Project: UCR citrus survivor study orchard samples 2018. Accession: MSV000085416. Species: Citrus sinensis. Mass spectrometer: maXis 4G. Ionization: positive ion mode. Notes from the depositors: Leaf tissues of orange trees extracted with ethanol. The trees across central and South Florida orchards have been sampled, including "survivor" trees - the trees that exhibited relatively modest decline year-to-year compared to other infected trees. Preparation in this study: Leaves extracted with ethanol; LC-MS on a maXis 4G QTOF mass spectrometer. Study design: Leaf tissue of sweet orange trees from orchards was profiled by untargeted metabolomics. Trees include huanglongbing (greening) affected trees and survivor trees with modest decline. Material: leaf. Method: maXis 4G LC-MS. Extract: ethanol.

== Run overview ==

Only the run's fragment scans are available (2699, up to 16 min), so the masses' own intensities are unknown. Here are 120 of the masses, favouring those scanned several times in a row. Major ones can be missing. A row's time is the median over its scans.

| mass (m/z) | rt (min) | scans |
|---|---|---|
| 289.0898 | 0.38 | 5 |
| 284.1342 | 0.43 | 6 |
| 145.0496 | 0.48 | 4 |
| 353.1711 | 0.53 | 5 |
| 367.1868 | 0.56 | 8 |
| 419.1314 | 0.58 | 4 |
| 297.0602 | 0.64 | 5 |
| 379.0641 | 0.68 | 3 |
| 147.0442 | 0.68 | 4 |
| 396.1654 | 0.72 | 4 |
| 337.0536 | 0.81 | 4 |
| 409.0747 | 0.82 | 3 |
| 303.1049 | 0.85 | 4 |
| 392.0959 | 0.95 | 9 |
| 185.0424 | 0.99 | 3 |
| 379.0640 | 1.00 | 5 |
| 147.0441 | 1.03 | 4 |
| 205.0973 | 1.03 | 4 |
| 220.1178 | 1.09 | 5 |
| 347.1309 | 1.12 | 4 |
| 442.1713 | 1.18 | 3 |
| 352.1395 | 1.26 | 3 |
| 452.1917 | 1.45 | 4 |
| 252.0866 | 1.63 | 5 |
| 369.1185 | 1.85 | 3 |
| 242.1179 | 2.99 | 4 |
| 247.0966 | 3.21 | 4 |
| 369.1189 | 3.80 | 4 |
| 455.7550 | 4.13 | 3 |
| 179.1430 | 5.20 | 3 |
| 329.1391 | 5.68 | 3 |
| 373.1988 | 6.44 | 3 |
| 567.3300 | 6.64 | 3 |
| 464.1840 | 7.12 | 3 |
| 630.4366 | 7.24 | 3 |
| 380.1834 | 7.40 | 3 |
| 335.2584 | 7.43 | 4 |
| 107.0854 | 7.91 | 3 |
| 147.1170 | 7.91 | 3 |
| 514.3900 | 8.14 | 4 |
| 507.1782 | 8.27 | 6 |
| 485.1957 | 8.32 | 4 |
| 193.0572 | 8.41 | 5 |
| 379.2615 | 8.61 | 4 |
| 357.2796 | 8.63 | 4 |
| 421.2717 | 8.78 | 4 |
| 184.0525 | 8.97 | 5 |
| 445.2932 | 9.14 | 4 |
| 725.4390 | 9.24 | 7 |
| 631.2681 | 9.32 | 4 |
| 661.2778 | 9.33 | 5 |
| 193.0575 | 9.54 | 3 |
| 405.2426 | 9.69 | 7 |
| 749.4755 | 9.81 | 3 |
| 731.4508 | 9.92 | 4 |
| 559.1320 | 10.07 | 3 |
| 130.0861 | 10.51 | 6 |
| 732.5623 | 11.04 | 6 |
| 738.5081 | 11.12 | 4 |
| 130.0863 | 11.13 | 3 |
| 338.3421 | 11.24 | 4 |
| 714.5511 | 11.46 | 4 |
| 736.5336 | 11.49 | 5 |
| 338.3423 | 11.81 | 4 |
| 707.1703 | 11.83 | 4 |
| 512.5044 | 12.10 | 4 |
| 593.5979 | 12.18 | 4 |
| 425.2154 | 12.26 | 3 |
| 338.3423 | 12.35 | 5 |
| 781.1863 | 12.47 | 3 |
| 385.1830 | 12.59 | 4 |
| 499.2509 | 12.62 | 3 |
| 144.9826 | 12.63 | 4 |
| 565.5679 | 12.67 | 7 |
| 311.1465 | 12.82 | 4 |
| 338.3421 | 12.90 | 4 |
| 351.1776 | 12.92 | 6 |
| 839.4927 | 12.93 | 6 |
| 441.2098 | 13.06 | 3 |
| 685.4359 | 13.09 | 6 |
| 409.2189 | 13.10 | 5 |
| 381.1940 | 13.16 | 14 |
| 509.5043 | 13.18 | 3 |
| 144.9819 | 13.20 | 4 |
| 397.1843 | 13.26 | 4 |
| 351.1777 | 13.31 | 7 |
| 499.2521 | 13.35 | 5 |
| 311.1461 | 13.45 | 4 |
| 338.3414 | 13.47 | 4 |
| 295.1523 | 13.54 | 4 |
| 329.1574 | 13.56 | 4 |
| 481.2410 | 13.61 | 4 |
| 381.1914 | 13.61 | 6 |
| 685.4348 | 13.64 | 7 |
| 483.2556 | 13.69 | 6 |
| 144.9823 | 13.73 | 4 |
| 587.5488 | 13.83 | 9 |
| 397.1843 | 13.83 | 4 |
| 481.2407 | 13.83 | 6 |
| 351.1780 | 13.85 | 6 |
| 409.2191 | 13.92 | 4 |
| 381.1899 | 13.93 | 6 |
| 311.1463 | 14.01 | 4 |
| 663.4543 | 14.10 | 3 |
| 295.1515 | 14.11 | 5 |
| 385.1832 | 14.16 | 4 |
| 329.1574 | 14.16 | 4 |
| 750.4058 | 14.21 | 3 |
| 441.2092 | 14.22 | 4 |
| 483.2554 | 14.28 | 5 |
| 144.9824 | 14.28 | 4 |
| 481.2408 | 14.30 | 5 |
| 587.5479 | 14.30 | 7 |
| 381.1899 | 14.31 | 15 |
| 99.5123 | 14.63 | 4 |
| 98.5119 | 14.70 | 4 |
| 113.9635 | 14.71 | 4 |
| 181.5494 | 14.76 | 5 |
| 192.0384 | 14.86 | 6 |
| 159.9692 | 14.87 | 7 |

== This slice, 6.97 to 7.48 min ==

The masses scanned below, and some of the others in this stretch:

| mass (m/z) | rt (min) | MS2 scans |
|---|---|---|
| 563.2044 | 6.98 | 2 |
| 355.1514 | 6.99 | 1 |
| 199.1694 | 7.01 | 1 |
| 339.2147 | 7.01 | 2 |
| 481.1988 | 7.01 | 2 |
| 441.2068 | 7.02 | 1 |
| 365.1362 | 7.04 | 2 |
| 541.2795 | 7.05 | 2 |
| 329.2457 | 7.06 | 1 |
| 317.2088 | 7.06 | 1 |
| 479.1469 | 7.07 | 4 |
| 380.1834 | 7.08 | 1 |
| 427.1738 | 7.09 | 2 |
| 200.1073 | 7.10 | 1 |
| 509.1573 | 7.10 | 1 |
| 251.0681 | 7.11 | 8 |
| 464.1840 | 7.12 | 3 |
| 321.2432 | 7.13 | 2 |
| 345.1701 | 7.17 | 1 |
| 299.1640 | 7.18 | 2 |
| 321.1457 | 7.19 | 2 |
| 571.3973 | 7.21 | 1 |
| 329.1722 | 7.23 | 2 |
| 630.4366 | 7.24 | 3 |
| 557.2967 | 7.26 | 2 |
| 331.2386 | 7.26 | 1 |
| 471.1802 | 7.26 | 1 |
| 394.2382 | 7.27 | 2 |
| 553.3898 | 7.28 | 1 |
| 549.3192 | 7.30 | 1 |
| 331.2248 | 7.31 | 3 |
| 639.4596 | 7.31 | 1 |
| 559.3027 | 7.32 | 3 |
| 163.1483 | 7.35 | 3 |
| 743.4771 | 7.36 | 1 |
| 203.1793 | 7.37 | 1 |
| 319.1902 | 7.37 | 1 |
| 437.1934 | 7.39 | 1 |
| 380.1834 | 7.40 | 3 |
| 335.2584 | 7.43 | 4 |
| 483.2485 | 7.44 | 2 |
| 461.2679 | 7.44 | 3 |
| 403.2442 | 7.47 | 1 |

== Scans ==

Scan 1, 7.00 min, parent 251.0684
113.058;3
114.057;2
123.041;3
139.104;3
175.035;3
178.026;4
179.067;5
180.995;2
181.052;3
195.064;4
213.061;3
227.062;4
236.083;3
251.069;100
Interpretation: Composition C14H12NaO3+; not identified further. This ion alone may not settle the call.

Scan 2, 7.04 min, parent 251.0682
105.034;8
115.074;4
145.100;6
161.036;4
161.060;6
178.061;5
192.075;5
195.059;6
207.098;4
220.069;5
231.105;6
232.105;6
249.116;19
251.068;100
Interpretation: No confident formula. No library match.

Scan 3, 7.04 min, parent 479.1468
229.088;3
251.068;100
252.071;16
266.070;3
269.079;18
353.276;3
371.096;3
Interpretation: Best ion formula, uncertain: C28H24NaO6+. A better scan would help confirm this.

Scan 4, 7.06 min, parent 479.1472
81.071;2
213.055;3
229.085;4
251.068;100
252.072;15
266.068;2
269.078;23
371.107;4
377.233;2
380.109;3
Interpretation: Peaks explained: 371.107 C27H15O2+, 269.078 C14H14NaO4+, 251.068 C14H12NaO3+. Composition C28H24NaO6+; not identified further.

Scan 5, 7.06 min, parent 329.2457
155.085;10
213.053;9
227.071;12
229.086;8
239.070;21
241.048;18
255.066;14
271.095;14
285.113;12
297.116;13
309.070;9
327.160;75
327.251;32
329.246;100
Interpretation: Best ion formula, uncertain: C22H33O2+. May be an in-source fragment. Some main peaks are unassigned, so the spectrum may be mixed.

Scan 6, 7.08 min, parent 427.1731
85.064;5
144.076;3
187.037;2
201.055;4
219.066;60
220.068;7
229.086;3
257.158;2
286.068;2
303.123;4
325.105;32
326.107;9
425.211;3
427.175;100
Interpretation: Assigned product ions: 325.105 C17H18NaO5+, 219.066 C12H11O4+, 85.064 C5H9O+. Best ion formula, uncertain: C22H28NaO7+.

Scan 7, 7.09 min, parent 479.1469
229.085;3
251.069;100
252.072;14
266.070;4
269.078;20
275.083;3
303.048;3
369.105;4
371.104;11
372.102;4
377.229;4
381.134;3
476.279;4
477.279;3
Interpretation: Composition C28H24NaO6+; not identified further.

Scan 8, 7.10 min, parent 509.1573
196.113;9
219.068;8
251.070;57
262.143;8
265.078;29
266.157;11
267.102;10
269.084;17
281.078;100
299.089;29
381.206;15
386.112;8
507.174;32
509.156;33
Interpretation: C29H26NaO7+; most likely C29H26O7 as [M+Na]+. No structure assigned. A better scan would help confirm this.

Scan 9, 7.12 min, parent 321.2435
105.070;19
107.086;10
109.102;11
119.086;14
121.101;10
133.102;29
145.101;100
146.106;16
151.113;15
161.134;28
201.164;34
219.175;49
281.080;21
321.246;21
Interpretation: Assigned product ions: 219.175 C15H23O+, 201.164 C15H21+, 145.101 C11H13+. Composition C20H33O3+; not identified further.

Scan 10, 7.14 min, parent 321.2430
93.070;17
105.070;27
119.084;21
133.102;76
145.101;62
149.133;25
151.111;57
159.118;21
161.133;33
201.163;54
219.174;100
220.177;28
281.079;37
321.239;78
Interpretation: Small ions: 161.133 C12H17+, 149.133 C11H17+, 145.101 C11H13+, 133.102 C10H13+, 105.070 C8H9+. Candidate ion formulas, none certain: C20H33O3+, score 0.87. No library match. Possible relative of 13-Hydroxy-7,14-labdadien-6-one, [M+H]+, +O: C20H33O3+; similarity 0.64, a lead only.

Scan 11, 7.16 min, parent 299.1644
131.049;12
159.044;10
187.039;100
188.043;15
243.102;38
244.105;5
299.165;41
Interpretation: Fragments: 243.102 C15H15O3+, 187.039 C11H7O3+. Composition C19H23O3+; not identified further.

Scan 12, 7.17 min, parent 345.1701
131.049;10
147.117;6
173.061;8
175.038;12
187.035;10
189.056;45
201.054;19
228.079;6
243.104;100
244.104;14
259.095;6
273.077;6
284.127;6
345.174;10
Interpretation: C20H25O5+; most likely C20H24O5 as [M+H]+. No structure assigned. Some main peaks are unassigned, so the spectrum may be mixed.

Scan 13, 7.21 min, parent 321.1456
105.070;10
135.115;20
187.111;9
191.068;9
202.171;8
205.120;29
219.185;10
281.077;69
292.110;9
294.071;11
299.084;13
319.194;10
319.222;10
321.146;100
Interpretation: Small ions: 105.070 C8H9+. No confident formula. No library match.

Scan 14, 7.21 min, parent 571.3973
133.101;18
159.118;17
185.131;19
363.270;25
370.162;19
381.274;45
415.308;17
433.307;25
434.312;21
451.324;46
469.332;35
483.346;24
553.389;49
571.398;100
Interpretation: Composition C35H55O6+; not identified further. A better scan would help confirm this.

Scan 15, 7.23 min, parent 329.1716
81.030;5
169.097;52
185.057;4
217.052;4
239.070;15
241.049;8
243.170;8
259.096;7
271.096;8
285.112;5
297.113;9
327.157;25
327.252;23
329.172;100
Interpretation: No confident formula. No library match.

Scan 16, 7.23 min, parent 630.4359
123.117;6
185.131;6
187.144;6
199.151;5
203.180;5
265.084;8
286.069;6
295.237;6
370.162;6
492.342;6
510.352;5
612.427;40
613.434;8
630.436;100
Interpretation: Precursor loses H2O to 612.427. Best ion formula, uncertain: C35H61NNaO7+.
Candidates for C35H61NO7 [M+Na]+, with the chance of each: 19% Burnettramic acid A aglycone, CC(CCCCCCCC=CCC(O)CCCC(O)CCCCCCCO)CC(C)C(O)=C1C(=O)C2CC(O)CN2C1=O; 81% not listed

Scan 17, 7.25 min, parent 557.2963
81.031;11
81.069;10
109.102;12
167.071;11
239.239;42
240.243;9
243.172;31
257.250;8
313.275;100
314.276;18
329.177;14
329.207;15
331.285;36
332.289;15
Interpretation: A weak lead: SQMG 16:0, C25H48O11S, [M+H]+. A better scan would help confirm this.

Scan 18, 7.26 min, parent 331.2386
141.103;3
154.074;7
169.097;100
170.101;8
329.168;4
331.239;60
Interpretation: Small ions: 169.097 C8H13N2O2+. Candidate ion formulas, none certain: C20H31N2O2+, score 0.50. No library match.

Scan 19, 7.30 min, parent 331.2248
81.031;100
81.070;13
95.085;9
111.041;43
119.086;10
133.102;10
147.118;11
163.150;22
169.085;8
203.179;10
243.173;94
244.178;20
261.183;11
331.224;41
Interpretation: Fragment formulas: 243.173 C15H24NaO+, 111.041 C4H8NaO2+, 81.070 C6H9+, 81.031 C3H6NaO+. Best ion formula, uncertain: C19H32NaO3+.
Candidates for C19H32O3 [M+Na]+, with the chance of each: 23% CC1=CC2C(CC1OC(=O)C(C)C)C(C)CCC2C(C)(C)O; 77% not listed

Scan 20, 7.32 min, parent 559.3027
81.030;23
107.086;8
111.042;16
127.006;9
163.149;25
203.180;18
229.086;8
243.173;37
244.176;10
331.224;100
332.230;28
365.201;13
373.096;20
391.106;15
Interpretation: Small ions: 163.149 C12H19+, 107.086 C8H11+. No confident formula. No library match.

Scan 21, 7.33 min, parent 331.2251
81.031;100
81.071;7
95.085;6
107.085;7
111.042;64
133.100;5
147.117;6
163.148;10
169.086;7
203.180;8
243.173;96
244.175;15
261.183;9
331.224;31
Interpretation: C19H32NaO3+; most likely C19H32O3 as [M+Na]+. No structure assigned.
Candidates for C19H32O3 [M+Na]+, with the chance of each: 23% CC1=CC2C(CC1OC(=O)C(C)C)C(C)CCC2C(C)(C)O; 77% not listed

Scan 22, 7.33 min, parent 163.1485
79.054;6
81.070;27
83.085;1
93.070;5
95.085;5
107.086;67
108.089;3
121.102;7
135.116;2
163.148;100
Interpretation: Composition C12H19+; not identified further.

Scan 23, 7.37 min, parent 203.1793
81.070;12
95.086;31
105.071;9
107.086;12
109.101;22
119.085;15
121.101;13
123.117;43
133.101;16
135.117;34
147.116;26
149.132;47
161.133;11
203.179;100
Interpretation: Composition C15H23+; not identified further.

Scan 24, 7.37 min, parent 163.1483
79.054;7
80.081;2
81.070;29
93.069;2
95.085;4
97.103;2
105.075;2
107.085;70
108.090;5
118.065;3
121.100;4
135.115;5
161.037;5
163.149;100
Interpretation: Precursor loses C4H8 to 107.085. Composition C12H19+; not identified further. A better scan would help confirm this.

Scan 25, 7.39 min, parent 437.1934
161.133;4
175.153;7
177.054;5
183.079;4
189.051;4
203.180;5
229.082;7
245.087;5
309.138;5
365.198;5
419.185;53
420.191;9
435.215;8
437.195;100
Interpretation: Best ion formula, uncertain: C24H30NaO6+.

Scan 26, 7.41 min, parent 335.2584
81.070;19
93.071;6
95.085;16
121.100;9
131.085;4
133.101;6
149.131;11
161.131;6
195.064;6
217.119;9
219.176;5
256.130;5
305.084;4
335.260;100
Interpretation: Peaks explained: 133.101 C10H13+, 121.100 C9H13+, 95.085 C7H11+, 81.070 C6H9+. Composition C21H35O3+; not identified further.

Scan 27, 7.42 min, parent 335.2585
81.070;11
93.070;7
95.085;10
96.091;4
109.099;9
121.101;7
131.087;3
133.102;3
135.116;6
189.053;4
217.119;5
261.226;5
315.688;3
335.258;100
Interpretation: Fragments: 121.101 C9H13+, 95.085 C7H11+, 93.070 C7H9+, 81.070 C6H9+. Composition C21H35O3+; not identified further.

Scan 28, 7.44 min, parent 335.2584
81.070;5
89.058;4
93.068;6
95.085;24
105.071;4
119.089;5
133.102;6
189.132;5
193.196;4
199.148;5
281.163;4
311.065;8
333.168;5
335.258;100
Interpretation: Composition C21H35O3+; not identified further.

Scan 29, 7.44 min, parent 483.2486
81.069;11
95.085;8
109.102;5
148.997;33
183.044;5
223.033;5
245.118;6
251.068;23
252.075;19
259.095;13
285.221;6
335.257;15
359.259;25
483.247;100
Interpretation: [M+Na]+ of C23H41O7P; a weak lead is CCC=CCC=CCC=CCCCCCCCC(=O)OCC(O)COP(=O)(O)OCC or something close to it. Likely class: Glycerophospholipids. A better scan would help confirm this.
Candidates for C23H41O7P [M+Na]+, with the chance of each: 39% CCC=CCC=CCC=CCCCCCCCC(=O)OCC(O)COP(=O)(O)OCC; 61% not listed

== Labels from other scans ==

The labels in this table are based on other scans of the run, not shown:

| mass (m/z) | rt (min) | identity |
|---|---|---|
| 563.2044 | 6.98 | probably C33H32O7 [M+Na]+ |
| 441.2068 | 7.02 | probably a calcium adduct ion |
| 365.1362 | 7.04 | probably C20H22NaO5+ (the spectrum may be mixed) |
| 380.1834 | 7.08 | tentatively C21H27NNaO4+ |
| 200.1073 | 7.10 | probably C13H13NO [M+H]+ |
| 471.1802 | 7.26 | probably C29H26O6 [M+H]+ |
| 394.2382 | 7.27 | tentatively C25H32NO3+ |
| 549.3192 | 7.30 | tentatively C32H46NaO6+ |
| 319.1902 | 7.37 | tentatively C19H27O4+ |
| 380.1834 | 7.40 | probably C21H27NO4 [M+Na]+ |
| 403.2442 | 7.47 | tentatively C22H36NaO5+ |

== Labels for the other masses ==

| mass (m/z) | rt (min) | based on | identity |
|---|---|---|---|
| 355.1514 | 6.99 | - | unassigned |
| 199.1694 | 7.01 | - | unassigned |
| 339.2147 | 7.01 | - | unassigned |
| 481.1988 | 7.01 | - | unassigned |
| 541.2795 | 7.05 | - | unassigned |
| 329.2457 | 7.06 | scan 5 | tentatively C22H33O2+ (the spectrum may be mixed) |
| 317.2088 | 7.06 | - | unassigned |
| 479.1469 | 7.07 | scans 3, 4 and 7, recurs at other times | tentatively C28H24NaO6+ (perhaps background, or a peak's tail) |
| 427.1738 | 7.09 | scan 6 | tentatively C22H28NaO7+ |
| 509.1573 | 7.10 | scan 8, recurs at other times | probably C29H26O7 [M+Na]+ (perhaps background, or a peak's tail) |
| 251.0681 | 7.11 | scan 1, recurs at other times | probably C14H12NaO3+ (perhaps background, or a peak's tail) |
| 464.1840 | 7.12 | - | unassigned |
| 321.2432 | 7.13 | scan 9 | C20H33O3+ |
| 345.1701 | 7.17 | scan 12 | probably C20H24O5 [M+H]+ (the spectrum may be mixed) |
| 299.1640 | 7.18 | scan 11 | C19H23O3+ |
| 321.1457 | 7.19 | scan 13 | unassigned |
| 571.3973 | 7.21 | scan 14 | probably C35H55O6+ |
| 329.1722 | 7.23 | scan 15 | unassigned |
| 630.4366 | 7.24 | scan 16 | tentatively C35H61NNaO7+ |
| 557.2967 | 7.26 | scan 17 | tentatively SQMG 16:0, C25H48O11S [M+H]+ |
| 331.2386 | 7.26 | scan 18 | unassigned |
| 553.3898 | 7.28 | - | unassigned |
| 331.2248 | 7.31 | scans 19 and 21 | probably C19H32O3 [M+Na]+ |
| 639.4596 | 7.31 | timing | probably [2M+Na]+ of the molecule that gives 331.2248 (C19H32O3) |
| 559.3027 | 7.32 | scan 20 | unassigned |
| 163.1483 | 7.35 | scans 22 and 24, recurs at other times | C12H19+ (perhaps background, or a peak's tail) |
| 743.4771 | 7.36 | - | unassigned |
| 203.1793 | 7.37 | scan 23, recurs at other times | C15H23+ (perhaps background, or a peak's tail) |
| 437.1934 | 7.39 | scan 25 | tentatively C24H30NaO6+ |
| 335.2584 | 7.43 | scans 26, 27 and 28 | probably C21H35O3+ |
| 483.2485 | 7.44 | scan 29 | tentatively CCC=CCC=CCC=CCCCCCCCC(=O)OCC(O)COP(=O)(O)OCC or an isomer, C23H41O7P [M+Na]+ |
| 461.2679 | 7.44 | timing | probably [M+H]+ of the molecule that gives 483.2485 (tentatively CCC=CCC=CCC=CCCCCCCCC(=O)OCC(O)COP(=O)(O)OCC or an isomer) |

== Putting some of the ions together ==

- At 7.31 min, 2 masses probably come from one molecule, C19H32O3: 331.2248 [M+Na]+ and 639.4596 [2M+Na]+.
- At 7.44 min, 2 masses probably come from one molecule, tentatively CCC=CCC=CCC=CCCCCCCCC(=O)OCC(O)COP(=O)(O)OCC or an isomer (C23H41O7P): 483.2485 [M+Na]+ and 461.2679 [M+H]+.